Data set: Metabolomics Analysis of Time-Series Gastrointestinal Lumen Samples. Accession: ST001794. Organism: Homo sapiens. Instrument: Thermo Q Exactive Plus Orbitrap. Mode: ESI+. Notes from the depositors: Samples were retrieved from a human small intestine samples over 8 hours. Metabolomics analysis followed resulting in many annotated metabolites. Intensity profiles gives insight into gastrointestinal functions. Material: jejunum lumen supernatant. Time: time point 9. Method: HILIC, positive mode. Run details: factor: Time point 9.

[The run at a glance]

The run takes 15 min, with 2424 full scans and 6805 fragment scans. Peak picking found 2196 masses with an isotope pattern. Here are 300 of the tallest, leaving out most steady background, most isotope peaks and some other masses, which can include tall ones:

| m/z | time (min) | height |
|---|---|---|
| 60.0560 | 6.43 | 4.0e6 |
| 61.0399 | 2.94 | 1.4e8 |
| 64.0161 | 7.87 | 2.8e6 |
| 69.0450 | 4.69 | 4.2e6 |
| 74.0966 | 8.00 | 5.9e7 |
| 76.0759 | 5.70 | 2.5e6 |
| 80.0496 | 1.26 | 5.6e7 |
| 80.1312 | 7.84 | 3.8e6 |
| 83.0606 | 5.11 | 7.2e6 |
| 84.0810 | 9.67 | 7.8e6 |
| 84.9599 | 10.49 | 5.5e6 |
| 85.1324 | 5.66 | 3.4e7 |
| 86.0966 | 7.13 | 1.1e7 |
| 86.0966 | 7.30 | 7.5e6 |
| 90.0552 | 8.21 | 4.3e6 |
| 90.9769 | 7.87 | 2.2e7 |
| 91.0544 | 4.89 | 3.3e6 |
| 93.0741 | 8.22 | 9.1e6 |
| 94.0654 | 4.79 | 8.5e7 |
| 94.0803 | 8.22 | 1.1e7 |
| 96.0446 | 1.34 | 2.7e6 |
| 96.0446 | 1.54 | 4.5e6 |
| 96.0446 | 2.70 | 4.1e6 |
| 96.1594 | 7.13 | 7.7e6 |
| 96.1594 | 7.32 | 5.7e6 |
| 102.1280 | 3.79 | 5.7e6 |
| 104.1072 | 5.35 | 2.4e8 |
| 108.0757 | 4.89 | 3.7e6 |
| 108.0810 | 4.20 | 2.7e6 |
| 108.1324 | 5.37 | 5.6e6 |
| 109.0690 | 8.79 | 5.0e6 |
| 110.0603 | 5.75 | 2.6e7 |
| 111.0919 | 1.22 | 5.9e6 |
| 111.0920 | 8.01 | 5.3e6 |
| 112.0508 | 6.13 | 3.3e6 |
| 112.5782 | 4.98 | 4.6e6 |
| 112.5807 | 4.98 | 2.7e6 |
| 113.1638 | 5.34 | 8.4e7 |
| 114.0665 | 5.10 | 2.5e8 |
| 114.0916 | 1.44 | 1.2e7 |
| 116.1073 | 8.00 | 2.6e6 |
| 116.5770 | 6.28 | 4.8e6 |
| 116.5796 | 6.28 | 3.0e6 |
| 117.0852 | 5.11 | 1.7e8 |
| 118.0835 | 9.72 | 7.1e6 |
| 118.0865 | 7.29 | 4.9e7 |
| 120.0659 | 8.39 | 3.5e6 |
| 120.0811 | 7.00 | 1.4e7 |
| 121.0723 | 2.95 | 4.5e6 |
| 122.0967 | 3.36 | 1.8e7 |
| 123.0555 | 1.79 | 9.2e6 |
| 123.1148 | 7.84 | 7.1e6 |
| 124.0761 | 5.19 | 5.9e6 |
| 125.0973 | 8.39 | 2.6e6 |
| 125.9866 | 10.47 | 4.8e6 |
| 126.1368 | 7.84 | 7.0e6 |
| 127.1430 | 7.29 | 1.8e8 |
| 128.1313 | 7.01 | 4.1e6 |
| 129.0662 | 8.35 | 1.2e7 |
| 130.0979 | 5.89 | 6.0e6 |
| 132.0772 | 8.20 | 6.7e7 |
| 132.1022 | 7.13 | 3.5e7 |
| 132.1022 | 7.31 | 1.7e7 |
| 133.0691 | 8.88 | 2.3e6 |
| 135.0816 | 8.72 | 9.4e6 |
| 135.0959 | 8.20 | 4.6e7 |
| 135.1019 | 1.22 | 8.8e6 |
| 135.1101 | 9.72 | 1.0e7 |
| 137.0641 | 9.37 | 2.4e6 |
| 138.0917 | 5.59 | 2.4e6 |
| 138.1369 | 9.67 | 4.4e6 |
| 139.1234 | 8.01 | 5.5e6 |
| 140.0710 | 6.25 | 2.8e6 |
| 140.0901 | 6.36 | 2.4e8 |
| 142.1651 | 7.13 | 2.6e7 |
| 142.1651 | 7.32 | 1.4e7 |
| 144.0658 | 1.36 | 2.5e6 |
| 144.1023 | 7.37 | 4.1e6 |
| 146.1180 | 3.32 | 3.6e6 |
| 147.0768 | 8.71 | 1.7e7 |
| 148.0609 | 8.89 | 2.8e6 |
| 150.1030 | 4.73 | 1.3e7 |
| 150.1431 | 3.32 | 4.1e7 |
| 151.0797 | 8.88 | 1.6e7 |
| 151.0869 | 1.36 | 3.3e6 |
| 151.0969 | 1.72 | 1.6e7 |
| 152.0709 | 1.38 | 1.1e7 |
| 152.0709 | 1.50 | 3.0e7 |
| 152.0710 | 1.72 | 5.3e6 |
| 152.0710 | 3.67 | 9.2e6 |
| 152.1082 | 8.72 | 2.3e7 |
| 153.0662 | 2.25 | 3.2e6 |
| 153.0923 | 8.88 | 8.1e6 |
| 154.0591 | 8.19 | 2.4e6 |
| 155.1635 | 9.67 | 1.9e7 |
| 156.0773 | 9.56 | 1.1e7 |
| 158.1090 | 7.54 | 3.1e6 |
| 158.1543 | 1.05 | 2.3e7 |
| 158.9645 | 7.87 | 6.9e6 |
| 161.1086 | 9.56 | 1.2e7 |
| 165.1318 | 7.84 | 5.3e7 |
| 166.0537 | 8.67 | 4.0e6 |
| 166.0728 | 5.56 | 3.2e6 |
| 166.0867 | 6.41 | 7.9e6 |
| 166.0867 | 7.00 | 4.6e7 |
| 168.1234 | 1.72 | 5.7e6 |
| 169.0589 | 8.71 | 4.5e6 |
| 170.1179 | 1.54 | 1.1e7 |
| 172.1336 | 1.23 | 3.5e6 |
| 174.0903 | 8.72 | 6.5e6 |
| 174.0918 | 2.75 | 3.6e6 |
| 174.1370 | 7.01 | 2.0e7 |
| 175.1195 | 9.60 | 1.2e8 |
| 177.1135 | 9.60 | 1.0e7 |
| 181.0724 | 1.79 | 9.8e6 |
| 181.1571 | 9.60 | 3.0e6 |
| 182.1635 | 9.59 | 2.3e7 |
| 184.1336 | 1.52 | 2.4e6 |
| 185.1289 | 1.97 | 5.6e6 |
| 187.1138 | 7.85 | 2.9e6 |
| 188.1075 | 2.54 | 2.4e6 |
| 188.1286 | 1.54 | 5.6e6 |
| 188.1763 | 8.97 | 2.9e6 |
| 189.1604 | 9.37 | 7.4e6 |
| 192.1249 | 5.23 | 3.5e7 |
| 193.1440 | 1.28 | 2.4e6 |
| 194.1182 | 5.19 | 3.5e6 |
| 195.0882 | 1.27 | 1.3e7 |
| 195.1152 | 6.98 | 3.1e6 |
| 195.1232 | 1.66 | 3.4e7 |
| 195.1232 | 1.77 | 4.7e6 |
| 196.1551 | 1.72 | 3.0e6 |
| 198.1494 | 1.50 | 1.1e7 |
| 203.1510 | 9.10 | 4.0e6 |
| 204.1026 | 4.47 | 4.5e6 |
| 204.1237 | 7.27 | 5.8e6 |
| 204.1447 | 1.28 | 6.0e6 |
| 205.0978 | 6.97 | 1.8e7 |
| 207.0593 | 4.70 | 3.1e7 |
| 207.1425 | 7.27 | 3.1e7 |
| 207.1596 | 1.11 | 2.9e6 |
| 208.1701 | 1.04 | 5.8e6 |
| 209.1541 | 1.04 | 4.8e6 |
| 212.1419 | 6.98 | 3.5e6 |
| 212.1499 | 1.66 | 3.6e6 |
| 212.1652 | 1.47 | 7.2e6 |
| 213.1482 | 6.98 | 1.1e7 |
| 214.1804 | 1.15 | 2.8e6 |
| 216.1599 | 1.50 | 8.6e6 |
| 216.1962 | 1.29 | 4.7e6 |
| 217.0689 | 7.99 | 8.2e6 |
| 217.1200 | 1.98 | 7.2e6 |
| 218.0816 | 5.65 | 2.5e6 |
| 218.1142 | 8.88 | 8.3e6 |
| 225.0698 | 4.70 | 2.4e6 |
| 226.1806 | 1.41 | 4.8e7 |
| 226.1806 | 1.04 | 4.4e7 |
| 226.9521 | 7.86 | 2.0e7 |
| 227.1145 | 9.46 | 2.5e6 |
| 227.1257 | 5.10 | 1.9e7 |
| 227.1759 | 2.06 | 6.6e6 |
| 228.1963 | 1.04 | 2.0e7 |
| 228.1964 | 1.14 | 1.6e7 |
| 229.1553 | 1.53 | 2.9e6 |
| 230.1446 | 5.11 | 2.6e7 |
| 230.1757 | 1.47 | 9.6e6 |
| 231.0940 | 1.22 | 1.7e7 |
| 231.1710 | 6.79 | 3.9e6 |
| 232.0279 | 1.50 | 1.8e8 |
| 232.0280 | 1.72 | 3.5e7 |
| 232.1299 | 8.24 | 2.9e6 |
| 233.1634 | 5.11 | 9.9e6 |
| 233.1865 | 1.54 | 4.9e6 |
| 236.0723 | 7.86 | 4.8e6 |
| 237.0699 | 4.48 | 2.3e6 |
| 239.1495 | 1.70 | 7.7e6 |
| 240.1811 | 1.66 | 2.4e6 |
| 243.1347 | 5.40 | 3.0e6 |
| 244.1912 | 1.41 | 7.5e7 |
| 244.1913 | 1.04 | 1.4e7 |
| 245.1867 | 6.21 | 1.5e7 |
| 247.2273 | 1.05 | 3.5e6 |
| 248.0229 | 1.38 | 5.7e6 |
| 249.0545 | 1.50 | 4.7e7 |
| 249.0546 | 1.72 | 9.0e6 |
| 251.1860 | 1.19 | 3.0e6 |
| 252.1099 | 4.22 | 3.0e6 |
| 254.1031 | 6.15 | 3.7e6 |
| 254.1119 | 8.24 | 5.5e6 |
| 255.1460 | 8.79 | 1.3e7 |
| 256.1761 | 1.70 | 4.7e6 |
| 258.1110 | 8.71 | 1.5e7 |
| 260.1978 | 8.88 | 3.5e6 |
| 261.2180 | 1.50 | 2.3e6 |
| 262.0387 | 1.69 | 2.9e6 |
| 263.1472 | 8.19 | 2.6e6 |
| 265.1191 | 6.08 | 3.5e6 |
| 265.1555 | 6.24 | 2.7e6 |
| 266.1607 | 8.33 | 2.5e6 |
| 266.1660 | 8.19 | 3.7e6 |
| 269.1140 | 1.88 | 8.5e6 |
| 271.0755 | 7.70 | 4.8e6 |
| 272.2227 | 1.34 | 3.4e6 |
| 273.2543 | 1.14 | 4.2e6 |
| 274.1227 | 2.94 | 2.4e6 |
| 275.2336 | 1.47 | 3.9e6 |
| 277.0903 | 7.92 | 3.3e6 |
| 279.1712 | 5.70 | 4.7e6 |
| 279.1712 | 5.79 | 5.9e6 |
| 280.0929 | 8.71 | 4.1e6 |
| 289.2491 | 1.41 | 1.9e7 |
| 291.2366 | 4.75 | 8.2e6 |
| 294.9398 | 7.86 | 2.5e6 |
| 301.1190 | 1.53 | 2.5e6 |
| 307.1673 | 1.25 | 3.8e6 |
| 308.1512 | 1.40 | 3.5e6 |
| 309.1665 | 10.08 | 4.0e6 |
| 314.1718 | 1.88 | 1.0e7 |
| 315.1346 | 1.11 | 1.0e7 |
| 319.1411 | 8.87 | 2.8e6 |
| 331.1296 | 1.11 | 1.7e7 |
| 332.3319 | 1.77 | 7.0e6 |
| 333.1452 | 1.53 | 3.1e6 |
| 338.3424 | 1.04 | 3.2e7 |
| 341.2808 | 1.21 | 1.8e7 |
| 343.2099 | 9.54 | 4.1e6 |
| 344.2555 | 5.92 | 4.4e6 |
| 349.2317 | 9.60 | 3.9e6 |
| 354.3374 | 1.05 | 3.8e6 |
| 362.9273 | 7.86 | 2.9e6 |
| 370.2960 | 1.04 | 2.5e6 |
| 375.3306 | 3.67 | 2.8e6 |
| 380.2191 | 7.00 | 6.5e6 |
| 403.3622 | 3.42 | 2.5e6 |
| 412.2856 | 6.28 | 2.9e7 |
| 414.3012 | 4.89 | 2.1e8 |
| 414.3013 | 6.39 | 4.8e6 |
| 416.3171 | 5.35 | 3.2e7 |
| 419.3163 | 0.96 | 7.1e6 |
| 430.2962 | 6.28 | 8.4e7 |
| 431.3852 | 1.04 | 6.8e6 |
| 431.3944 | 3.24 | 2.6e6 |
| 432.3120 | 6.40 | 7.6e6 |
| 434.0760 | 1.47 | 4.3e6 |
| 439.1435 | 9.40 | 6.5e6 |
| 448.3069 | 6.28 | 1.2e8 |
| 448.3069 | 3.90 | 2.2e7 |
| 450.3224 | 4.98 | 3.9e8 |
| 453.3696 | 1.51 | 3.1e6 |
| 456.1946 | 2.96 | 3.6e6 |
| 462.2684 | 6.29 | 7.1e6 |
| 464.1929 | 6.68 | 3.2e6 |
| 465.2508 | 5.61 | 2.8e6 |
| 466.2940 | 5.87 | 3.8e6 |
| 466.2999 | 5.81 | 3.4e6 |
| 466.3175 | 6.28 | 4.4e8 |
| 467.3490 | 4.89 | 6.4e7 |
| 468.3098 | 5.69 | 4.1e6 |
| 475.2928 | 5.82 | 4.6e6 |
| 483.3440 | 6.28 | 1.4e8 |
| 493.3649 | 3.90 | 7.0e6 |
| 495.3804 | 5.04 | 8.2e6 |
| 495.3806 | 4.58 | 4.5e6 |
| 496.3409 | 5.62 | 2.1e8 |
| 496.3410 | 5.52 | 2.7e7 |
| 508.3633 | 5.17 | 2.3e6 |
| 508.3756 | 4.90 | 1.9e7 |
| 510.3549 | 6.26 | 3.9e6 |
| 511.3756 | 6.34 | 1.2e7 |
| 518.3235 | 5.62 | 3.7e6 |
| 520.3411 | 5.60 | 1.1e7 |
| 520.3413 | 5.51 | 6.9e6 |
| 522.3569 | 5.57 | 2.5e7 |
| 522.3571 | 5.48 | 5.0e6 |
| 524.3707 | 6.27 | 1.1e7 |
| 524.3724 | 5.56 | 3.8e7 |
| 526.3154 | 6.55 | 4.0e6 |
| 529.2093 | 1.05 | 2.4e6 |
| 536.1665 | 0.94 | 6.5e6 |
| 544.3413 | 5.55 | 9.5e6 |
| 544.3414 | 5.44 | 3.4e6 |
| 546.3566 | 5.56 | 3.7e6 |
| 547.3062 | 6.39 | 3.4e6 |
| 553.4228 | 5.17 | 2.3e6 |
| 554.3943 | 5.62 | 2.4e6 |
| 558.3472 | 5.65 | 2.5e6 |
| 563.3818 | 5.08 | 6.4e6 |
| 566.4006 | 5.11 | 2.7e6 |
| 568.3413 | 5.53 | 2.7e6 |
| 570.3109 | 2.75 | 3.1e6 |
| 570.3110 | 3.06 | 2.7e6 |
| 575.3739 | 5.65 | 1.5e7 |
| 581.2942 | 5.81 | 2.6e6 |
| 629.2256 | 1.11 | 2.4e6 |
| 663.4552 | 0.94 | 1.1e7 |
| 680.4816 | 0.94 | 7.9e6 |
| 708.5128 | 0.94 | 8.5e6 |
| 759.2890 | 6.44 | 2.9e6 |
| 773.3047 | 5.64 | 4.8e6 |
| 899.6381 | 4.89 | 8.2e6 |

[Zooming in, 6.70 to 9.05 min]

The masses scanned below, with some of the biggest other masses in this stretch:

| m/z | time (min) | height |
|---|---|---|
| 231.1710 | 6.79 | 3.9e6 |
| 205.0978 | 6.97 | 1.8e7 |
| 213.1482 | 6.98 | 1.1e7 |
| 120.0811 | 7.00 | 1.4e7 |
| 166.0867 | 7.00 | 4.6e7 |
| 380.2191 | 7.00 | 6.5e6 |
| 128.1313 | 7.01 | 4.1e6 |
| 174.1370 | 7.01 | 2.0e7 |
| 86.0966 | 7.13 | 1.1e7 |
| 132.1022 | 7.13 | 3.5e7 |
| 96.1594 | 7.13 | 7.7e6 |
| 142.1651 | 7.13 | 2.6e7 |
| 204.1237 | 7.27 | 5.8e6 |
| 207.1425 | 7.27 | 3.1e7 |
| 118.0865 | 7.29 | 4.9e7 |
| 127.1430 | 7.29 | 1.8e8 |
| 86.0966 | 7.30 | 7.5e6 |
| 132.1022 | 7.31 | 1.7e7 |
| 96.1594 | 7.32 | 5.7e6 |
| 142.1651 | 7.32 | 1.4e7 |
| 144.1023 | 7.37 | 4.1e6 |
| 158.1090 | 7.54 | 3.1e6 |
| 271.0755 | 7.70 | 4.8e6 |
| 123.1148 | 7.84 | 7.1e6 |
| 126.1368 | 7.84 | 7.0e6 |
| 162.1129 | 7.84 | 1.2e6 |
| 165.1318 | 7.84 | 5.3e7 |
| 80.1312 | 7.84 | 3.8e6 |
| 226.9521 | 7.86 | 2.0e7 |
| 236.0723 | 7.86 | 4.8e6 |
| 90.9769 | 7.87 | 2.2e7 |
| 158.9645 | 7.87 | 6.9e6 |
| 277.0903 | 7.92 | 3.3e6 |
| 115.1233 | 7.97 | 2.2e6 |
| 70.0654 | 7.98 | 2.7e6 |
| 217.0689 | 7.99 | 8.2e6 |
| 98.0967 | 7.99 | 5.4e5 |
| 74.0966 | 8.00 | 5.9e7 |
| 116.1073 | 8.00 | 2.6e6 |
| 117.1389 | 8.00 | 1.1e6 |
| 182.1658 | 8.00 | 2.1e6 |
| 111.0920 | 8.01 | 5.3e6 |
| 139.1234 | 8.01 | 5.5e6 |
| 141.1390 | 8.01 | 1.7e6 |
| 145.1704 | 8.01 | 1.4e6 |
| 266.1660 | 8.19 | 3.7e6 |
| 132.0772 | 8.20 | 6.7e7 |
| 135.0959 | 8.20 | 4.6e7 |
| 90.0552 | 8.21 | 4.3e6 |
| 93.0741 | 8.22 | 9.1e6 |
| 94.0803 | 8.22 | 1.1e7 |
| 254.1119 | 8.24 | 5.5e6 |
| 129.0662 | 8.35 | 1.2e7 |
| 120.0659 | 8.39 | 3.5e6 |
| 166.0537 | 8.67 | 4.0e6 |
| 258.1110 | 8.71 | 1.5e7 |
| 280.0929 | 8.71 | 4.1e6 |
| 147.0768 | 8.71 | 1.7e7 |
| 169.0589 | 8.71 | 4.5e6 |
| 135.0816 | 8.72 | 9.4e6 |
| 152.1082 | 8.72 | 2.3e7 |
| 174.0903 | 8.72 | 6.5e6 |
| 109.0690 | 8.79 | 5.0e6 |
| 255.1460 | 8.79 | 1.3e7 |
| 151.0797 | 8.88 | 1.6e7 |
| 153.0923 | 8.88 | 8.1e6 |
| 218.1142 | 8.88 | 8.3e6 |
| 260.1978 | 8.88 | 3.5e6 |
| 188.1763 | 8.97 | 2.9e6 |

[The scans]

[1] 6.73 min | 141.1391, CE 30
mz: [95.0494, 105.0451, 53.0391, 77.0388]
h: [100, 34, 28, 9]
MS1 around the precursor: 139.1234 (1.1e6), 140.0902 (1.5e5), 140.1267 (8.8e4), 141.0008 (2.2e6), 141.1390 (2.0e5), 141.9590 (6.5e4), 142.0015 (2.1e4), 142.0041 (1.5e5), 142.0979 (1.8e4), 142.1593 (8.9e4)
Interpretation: Ion C8H17N2+, likely [M+H]+ of C8H16N2; structure open. Much of the strong signal is not assigned to this ion. The spectrum may be mixed.

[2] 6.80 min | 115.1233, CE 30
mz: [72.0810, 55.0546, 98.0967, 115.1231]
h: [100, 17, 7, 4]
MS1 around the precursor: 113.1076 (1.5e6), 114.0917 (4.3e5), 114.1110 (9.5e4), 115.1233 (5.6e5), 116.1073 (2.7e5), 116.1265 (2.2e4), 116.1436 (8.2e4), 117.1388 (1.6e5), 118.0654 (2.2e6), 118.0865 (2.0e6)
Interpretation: Ion C6H15N2+, likely [M+H]+ of C6H14N2; structure open.
Possible structures for C6H14N2 [M+H]+ (probability):
2,4,5-trimethylimidazolidine, CC1NC(C)C(C)N1: 0.04
2-methyl-1,3-diazepane, CC1NCCCCN1: 0.04
N'-ethenylbutane-1,4-diamine, C=CNCCCCN: 0.04
2-(aziridin-1-yl)-2-methylpropan-1-amine, CC(C)(CN)N1CC1: 0.03
something else: 0.85
Peak formulas, by exact mass:
115.1231 C6H15N2+ (precursor)
98.0967 C6H12N+ (NH3 lost)
72.0810 C4H10N+ (C2H5N lost)
55.0546 C4H7+ (C2H8N2 lost)

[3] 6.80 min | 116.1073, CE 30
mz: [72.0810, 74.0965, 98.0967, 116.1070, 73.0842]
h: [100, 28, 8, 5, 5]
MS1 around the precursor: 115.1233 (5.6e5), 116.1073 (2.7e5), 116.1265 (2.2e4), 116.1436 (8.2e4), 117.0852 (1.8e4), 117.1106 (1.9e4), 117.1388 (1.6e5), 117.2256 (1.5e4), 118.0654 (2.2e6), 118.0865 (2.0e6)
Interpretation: The ion is C6H14NO+.
Peak formulas, by exact mass:
116.1070 C6H14NO+ (precursor)
98.0967 C6H12N+ (H2O lost)
74.0965 C4H12N+ (C2H2O lost)
72.0810 C4H10N+ (C2H4O lost)

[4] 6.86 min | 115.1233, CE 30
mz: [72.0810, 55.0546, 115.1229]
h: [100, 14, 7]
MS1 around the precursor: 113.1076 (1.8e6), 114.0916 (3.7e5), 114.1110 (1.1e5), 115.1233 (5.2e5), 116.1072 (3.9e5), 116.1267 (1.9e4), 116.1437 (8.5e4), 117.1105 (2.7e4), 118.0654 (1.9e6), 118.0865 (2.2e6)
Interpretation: The ion is C6H15N2+.
Peak formulas, by exact mass:
115.1229 C6H15N2+ (precursor)
72.0810 C4H10N+ (C2H5N lost)
55.0546 C4H7+ (C2H8N2 lost)

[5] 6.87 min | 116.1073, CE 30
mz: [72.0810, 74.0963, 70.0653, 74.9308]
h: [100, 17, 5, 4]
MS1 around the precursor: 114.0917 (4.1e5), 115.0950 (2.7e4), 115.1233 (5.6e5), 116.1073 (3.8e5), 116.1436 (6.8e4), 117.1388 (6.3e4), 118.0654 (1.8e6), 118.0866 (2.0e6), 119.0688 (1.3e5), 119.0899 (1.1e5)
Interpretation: The ion is C6H14NO+.
Peak formulas, by exact mass:
74.0963 C4H12N+ (C2H2O lost)
72.0810 C4H10N+ (C2H4O lost)
70.0653 C4H8N+ (C2H6O lost)

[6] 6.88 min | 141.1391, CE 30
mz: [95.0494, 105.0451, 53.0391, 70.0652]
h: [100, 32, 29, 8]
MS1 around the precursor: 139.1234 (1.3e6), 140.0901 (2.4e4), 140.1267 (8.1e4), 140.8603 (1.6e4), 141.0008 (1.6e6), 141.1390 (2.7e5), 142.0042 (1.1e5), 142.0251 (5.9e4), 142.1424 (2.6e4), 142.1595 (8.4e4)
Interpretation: Ion C8H17N2+, likely [M+H]+ of C8H16N2; structure open. Much of the strong signal is not assigned to this ion. The spectrum may be mixed.

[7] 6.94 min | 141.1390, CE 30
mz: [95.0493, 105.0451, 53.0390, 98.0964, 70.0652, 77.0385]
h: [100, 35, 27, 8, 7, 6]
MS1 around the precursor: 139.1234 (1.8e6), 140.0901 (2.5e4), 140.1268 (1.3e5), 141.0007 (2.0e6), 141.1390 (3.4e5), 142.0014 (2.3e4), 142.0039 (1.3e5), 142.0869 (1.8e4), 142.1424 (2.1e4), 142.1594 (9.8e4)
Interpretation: Ion C8H17N2+, likely [M+H]+ of C8H16N2; structure open. Much of the strong signal is not assigned to this ion. The spectrum may be mixed.

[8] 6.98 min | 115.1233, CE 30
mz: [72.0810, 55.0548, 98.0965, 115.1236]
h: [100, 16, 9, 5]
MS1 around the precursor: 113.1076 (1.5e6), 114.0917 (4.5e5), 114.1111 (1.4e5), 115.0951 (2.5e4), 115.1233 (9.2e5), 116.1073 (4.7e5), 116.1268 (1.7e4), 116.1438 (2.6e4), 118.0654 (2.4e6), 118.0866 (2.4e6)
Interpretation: Ion C6H15N2+, likely [M+H]+ of C6H14N2; structure open.
Possible structures for C6H14N2 [M+H]+ (probability):
2,4,5-trimethylimidazolidine, CC1NC(C)C(C)N1: 0.04
2-methyl-1,3-diazepane, CC1NCCCCN1: 0.04
N'-ethenylbutane-1,4-diamine, C=CNCCCCN: 0.04
2-(aziridin-1-yl)-2-methylpropan-1-amine, CC(C)(CN)N1CC1: 0.03
something else: 0.85
Peak formulas, by exact mass:
115.1236 C6H15N2+ (precursor)
98.0965 C6H12N+ (NH3 lost)
72.0810 C4H10N+ (C2H5N lost)
55.0548 C4H7+ (C2H8N2 lost)

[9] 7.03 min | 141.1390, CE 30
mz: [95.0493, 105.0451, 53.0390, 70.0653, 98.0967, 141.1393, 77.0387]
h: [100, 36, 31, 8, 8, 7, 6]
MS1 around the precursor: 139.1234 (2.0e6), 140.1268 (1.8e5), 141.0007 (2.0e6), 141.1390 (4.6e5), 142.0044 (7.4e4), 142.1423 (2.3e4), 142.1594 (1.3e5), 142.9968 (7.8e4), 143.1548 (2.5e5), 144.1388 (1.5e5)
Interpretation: Ion C8H17N2+, likely [M+H]+ of C8H16N2; structure open. Much of the strong signal is not assigned to this ion. The spectrum may be mixed.

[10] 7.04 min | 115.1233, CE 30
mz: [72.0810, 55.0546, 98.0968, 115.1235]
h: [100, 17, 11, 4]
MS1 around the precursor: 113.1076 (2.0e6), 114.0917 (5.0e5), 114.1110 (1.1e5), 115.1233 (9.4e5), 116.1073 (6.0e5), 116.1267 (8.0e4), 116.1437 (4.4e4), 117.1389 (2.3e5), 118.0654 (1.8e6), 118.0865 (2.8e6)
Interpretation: Ion C6H15N2+, likely [M+H]+ of C6H14N2; structure open.
Possible structures for C6H14N2 [M+H]+ (probability):
2,4,5-trimethylimidazolidine, CC1NC(C)C(C)N1: 0.04
2-methyl-1,3-diazepane, CC1NCCCCN1: 0.04
N'-ethenylbutane-1,4-diamine, C=CNCCCCN: 0.04
2-(aziridin-1-yl)-2-methylpropan-1-amine, CC(C)(CN)N1CC1: 0.03
something else: 0.85
Peak formulas, by exact mass:
115.1235 C6H15N2+ (precursor)
98.0968 C6H12N+ (NH3 lost)
72.0810 C4H10N+ (C2H5N lost)
55.0546 C4H7+ (C2H8N2 lost)

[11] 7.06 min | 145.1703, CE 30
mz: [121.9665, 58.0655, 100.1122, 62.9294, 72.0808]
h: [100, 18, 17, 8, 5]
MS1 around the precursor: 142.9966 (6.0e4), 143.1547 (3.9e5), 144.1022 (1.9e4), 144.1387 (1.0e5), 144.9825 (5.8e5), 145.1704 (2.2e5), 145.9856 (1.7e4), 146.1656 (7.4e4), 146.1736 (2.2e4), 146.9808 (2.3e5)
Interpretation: Tentative composition C8H21N2+. Much of the strong signal is not assigned to this ion. The spectrum may be mixed.

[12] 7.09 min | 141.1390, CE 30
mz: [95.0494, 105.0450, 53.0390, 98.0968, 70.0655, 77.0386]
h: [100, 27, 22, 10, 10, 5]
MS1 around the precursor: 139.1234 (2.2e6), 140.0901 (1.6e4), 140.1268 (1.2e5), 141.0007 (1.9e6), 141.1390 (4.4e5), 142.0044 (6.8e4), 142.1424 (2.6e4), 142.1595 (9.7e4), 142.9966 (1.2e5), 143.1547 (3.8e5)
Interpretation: Ion C8H17N2+, likely [M+H]+ of C8H16N2; structure open. Much of the strong signal is not assigned to this ion. The spectrum may be mixed.

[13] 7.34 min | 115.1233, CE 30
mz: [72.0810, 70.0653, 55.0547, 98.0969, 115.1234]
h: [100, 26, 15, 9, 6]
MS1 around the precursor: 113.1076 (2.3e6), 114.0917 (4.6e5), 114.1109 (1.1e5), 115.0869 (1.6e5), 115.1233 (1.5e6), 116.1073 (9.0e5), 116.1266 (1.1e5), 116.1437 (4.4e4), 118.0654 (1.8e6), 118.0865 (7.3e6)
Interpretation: Ion C6H15N2+, likely [M+H]+ of C6H14N2; structure open.
Possible structures for C6H14N2 [M+H]+ (probability):
2,4,5-trimethylimidazolidine, CC1NC(C)C(C)N1: 0.04
2-methyl-1,3-diazepane, CC1NCCCCN1: 0.04
N'-ethenylbutane-1,4-diamine, C=CNCCCCN: 0.04
2-(aziridin-1-yl)-2-methylpropan-1-amine, CC(C)(CN)N1CC1: 0.03
something else: 0.85
Peak formulas, by exact mass:
115.1234 C6H15N2+ (precursor)
98.0969 C6H12N+ (NH3 lost)
72.0810 C4H10N+ (C2H5N lost)
70.0653 C4H8N+ (C2H7N lost)
55.0547 C4H7+ (C2H8N2 lost)

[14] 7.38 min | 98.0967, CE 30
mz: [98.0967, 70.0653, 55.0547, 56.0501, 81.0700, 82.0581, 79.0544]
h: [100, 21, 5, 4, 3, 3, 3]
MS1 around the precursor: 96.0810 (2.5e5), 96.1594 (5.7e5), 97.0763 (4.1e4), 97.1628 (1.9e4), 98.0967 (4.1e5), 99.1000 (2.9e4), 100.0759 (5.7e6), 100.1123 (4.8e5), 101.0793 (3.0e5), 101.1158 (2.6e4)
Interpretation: This mass peaks at the same time as that of scan 10, which has this ion among its fragments, so it may be a piece broken off in the ion source. From this scan alone: The ion is C6H12N+.
Peak formulas, by exact mass:
98.0967 C6H12N+ (precursor)
81.0700 C6H9+ (NH3 lost)
70.0653 C4H8N+ (C2H4 lost)
56.0501 C3H6N+ (C3H6 lost)
55.0547 C4H7+ (C2H5N lost)

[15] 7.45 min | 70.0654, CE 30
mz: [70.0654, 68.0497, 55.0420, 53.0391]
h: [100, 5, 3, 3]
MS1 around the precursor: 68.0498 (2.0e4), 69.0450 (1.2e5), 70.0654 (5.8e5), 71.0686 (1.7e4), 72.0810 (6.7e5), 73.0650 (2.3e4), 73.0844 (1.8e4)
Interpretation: Appears at about the same time as scan 13, whose fragments include this mass, so it may be a piece broken off in the ion source. Without that clue: The ion is C4H8N+. May be an in-source fragment.
Peak formulas, by exact mass:
70.0654 C4H8N+ (precursor)
53.0391 C4H5+ (NH3 lost)

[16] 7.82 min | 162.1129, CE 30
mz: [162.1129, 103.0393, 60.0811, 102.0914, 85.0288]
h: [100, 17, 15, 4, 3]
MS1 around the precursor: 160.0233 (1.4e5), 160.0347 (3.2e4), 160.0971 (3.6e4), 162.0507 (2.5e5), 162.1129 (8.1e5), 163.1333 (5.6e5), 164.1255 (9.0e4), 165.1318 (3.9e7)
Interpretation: The ion is C7H16NO3+.
Peak formulas, by exact mass:
162.1129 C7H16NO3+ (precursor)
103.0393 C4H7O3+ (C3H9N lost)
102.0914 C5H12NO+ (C2H4O2 lost)
85.0288 C4H5O2+
60.0811 C3H10N+

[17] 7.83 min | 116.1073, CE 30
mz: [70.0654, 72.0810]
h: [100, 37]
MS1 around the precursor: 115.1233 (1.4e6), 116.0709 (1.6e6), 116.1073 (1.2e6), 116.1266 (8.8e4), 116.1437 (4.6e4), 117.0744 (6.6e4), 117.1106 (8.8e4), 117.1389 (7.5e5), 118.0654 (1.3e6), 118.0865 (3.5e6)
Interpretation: The ion is C6H14NO+.
Peak formulas, by exact mass:
72.0810 C4H10N+ (C2H4O lost)
70.0654 C4H8N+ (C2H6O lost)

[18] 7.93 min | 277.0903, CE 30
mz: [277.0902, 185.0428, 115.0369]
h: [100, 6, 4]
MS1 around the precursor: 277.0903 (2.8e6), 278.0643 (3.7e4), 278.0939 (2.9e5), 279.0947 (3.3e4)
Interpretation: Ion C9H18NaO8+, likely [M+Na]+ of C9H18O8; structure open. Class: Glycerolipids.
Possible structures for C9H18O8 [M+Na]+ (probability):
OCC(O)COC1OC(CO)C(O)C(O)C1O: 0.43
2-(alpha-galactosyl)glycerol, OCC(CO)OC1OC(CO)C(O)C(O)C1O: 0.29
something else: 0.28
Peak formulas, by exact mass:
277.0902 C9H18NaO8+ (precursor)
185.0428 C6H10NaO5+ (C3H8O3 lost)
115.0369 C3H8NaO3+

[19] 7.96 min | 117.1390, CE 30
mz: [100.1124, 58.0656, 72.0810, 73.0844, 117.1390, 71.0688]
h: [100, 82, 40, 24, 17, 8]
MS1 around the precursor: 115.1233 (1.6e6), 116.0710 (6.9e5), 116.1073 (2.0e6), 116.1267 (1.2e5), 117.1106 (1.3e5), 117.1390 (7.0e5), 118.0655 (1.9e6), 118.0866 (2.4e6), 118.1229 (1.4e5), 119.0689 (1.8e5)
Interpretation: Ion C6H17N2+, likely [M+H]+ of C6H16N2; structure open. Class: Organonitrogen compounds.
Peak formulas, by exact mass:
117.1390 C6H17N2+ (precursor)
100.1124 C6H14N+ (NH3 lost)
72.0810 C4H10N+ (C2H7N lost)
58.0656 C3H8N+ (C3H9N lost)

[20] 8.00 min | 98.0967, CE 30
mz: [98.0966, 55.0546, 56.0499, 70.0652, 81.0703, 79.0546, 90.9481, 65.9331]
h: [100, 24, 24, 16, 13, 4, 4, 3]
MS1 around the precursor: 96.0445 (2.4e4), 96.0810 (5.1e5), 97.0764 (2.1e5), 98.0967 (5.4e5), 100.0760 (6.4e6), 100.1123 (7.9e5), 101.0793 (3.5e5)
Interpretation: This mass peaks at the same time as that of scan 10, which has this ion among its fragments, so it may be a piece broken off in the ion source. Without that clue: The ion is C6H12N+.
Peak formulas, by exact mass:
98.0966 C6H12N+ (precursor)
81.0703 C6H9+ (NH3 lost)
70.0652 C4H8N+ (C2H4 lost)
56.0499 C3H6N+ (C3H6 lost)
55.0546 C4H7+ (C2H5N lost)

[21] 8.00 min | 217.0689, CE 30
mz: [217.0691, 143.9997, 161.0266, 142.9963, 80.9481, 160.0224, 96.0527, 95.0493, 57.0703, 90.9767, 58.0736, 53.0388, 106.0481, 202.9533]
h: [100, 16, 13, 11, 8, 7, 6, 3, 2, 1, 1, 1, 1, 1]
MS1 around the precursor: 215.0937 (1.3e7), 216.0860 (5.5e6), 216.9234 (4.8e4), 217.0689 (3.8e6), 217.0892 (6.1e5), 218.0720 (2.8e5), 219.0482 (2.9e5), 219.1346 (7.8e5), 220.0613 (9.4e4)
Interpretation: Low-mass fragments fit 95.0493 C6H7O+, 57.0703 C4H9+, 53.0388 C4H5+.

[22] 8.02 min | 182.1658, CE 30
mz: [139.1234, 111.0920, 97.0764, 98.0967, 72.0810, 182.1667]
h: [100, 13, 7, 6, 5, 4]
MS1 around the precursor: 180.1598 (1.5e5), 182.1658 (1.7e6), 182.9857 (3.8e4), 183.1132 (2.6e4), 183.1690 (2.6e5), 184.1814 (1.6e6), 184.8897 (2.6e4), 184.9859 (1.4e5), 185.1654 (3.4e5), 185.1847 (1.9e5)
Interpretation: Ion C10H20N3+, likely [M+H]+ of C10H19N3; structure open.
Peak formulas, by exact mass:
182.1667 C10H20N3+ (precursor)
139.1234 C8H15N2+ (C2H5N lost)
111.0920 C6H11N2+ (C4H9N lost)
98.0967 C6H12N+ (C4H8N2 lost)
97.0764 C5H9N2+ (C5H11N lost)
72.0810 C4H10N+

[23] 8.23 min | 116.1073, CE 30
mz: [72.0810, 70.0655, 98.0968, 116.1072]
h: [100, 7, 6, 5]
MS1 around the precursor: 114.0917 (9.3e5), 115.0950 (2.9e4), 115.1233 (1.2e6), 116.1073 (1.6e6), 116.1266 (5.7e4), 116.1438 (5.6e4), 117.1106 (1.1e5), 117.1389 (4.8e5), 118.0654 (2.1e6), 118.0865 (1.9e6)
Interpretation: The ion is C6H14NO+.
Peak formulas, by exact mass:
116.1072 C6H14NO+ (precursor)
98.0968 C6H12N+ (H2O lost)
72.0810 C4H10N+ (C2H4O lost)
70.0655 C4H8N+ (C2H6O lost)

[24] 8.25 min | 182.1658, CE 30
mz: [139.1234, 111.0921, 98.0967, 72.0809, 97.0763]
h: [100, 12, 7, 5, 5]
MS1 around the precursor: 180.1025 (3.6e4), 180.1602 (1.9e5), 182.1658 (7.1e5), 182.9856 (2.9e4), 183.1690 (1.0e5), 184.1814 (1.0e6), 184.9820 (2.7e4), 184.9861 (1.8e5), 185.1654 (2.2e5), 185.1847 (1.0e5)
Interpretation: Ion C10H20N3+, likely [M+H]+ of C10H19N3; structure open.
Peak formulas, by exact mass:
139.1234 C8H15N2+ (C2H5N lost)
111.0921 C6H11N2+ (C4H9N lost)
98.0967 C6H12N+ (C4H8N2 lost)
97.0763 C5H9N2+ (C5H11N lost)
72.0809 C4H10N+

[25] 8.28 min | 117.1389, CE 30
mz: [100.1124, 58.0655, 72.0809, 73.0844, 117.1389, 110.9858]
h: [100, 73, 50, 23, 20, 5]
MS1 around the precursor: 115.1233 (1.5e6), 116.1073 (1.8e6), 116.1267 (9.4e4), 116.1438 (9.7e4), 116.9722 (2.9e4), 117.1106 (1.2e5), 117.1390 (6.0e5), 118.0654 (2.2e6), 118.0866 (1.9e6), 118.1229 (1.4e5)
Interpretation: Ion C6H17N2+, likely [M+H]+ of C6H16N2; structure open. Class: Organonitrogen compounds.
Peak formulas, by exact mass:
117.1389 C6H17N2+ (precursor)
100.1124 C6H14N+ (NH3 lost)
72.0809 C4H10N+ (C2H7N lost)
58.0655 C3H8N+ (C3H9N lost)

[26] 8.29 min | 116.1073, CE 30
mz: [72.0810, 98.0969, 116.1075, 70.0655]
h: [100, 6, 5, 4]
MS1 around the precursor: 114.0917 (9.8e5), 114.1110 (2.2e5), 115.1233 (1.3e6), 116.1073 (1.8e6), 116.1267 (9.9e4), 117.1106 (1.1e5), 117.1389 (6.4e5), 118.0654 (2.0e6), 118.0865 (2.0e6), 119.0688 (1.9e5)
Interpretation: The ion is C6H14NO+.
Peak formulas, by exact mass:
116.1075 C6H14NO+ (precursor)
98.0969 C6H12N+ (H2O lost)
72.0810 C4H10N+ (C2H4O lost)
70.0655 C4H8N+ (C2H6O lost)

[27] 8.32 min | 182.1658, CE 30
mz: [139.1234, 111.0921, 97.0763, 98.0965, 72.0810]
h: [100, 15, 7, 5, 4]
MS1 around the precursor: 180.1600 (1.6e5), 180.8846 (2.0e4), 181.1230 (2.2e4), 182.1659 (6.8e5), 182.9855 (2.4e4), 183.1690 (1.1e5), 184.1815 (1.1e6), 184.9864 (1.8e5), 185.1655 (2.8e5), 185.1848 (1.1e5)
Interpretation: Ion C10H20N3+, likely [M+H]+ of C10H19N3; structure open.
Peak formulas, by exact mass:
139.1234 C8H15N2+ (C2H5N lost)
111.0921 C6H11N2+ (C4H9N lost)
98.0965 C6H12N+ (C4H8N2 lost)
97.0763 C5H9N2+ (C5H11N lost)
72.0810 C4H10N+

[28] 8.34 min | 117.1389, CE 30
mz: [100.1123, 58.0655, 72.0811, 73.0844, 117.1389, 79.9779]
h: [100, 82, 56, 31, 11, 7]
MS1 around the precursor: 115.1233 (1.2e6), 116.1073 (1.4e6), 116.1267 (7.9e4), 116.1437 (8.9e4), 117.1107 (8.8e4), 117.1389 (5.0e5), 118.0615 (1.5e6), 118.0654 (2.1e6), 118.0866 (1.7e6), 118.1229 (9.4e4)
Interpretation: Ion C6H17N2+, likely [M+H]+ of C6H16N2; structure open. Class: Organonitrogen compounds.
Peak formulas, by exact mass:
117.1389 C6H17N2+ (precursor)
100.1123 C6H14N+ (NH3 lost)
72.0811 C4H10N+ (C2H7N lost)
58.0655 C3H8N+ (C3H9N lost)

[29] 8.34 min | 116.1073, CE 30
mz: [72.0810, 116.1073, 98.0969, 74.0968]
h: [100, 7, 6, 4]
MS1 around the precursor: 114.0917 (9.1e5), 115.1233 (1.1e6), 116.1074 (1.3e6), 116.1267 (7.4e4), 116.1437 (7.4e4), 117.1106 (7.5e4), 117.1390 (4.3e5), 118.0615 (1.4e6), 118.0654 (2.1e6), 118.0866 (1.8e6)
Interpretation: The ion is C6H14NO+.
Peak formulas, by exact mass:
116.1073 C6H14NO+ (precursor)
98.0969 C6H12N+ (H2O lost)
74.0968 C4H12N+ (C2H2O lost)
72.0810 C4H10N+ (C2H4O lost)

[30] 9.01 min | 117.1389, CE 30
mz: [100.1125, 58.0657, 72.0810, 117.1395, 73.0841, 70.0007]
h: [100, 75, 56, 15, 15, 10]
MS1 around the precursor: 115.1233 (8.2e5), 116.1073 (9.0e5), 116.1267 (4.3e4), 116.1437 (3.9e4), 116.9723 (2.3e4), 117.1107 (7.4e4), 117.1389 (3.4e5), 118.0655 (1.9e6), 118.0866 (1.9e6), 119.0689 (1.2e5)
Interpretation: Ion C6H17N2+, likely [M+H]+ of C6H16N2; structure open. Class: Organonitrogen compounds.
Peak formulas, by exact mass:
117.1395 C6H17N2+ (precursor)
100.1125 C6H14N+ (NH3 lost)
72.0810 C4H10N+ (C2H7N lost)
58.0657 C3H8N+ (C3H9N lost)

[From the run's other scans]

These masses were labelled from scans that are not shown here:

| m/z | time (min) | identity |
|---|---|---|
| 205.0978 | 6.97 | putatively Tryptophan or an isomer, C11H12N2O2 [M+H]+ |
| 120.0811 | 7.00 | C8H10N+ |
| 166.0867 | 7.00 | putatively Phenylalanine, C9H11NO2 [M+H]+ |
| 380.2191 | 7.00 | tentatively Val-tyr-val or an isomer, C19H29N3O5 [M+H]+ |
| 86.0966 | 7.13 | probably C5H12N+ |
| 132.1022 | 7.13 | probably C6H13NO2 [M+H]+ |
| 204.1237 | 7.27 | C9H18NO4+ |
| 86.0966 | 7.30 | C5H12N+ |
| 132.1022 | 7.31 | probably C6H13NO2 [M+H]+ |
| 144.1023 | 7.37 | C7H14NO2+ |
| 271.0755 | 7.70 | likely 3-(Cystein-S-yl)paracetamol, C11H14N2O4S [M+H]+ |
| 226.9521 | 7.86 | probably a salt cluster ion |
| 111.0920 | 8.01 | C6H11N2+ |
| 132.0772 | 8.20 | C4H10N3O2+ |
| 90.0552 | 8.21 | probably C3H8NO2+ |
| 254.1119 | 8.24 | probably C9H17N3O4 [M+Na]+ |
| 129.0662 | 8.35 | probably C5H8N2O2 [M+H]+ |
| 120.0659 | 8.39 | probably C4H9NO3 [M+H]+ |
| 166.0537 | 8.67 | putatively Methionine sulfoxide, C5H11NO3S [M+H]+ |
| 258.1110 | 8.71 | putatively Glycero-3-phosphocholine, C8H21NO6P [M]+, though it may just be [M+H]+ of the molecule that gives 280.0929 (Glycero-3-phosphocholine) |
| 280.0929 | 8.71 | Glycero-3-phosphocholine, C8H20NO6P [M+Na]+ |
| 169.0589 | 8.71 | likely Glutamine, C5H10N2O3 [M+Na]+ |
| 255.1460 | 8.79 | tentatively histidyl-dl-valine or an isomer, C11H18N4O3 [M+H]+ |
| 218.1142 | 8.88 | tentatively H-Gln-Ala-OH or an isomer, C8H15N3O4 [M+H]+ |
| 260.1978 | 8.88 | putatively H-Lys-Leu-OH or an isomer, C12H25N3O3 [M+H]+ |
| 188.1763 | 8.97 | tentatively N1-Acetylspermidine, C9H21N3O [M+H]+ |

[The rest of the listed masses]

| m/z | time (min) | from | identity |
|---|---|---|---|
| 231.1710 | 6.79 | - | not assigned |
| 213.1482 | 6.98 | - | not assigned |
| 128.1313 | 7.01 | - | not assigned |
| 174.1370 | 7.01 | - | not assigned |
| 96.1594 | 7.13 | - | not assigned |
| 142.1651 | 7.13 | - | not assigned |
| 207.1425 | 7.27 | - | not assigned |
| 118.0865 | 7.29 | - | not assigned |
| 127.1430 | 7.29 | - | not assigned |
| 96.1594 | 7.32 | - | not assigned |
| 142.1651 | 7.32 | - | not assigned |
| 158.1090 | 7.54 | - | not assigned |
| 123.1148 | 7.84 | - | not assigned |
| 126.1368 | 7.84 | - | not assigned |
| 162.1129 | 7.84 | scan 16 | C7H16NO3+ |
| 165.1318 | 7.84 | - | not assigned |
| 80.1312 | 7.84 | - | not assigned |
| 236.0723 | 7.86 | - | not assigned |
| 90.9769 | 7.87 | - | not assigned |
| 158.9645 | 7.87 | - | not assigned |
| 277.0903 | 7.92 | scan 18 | probably C9H18O8 [M+Na]+ |
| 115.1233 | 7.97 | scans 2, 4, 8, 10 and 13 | probably C6H14N2 [M+H]+ |
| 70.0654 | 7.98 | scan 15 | C4H8N+ |
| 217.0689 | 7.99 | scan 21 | not assigned |
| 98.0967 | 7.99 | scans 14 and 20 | C6H12N+ |
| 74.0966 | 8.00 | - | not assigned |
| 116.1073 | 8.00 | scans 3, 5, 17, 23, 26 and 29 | C6H14NO+ |
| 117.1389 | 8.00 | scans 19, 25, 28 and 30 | probably C6H16N2 [M+H]+ |
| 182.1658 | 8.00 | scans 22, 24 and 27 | probably C10H19N3 [M+H]+ |
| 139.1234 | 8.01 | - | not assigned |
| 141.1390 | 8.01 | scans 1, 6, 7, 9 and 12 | probably C8H16N2 [M+H]+ (the spectrum may be mixed) |
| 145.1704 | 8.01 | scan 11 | tentatively C8H21N2+ (the spectrum may be mixed) |
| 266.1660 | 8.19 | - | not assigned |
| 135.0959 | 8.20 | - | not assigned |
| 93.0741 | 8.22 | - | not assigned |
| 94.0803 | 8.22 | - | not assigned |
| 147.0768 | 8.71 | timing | probably [M+H]+ of the molecule that gives 169.0589 (likely Glutamine) |
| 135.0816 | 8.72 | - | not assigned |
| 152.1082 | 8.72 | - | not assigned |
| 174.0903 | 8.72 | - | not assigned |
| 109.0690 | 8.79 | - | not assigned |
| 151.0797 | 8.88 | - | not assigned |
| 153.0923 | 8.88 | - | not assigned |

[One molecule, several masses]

- At 8.71 min, 2 masses probably come from one molecule, likely Glutamine (C5H10N2O3): 169.0589 [M+Na]+ and 147.0768 [M+H]+.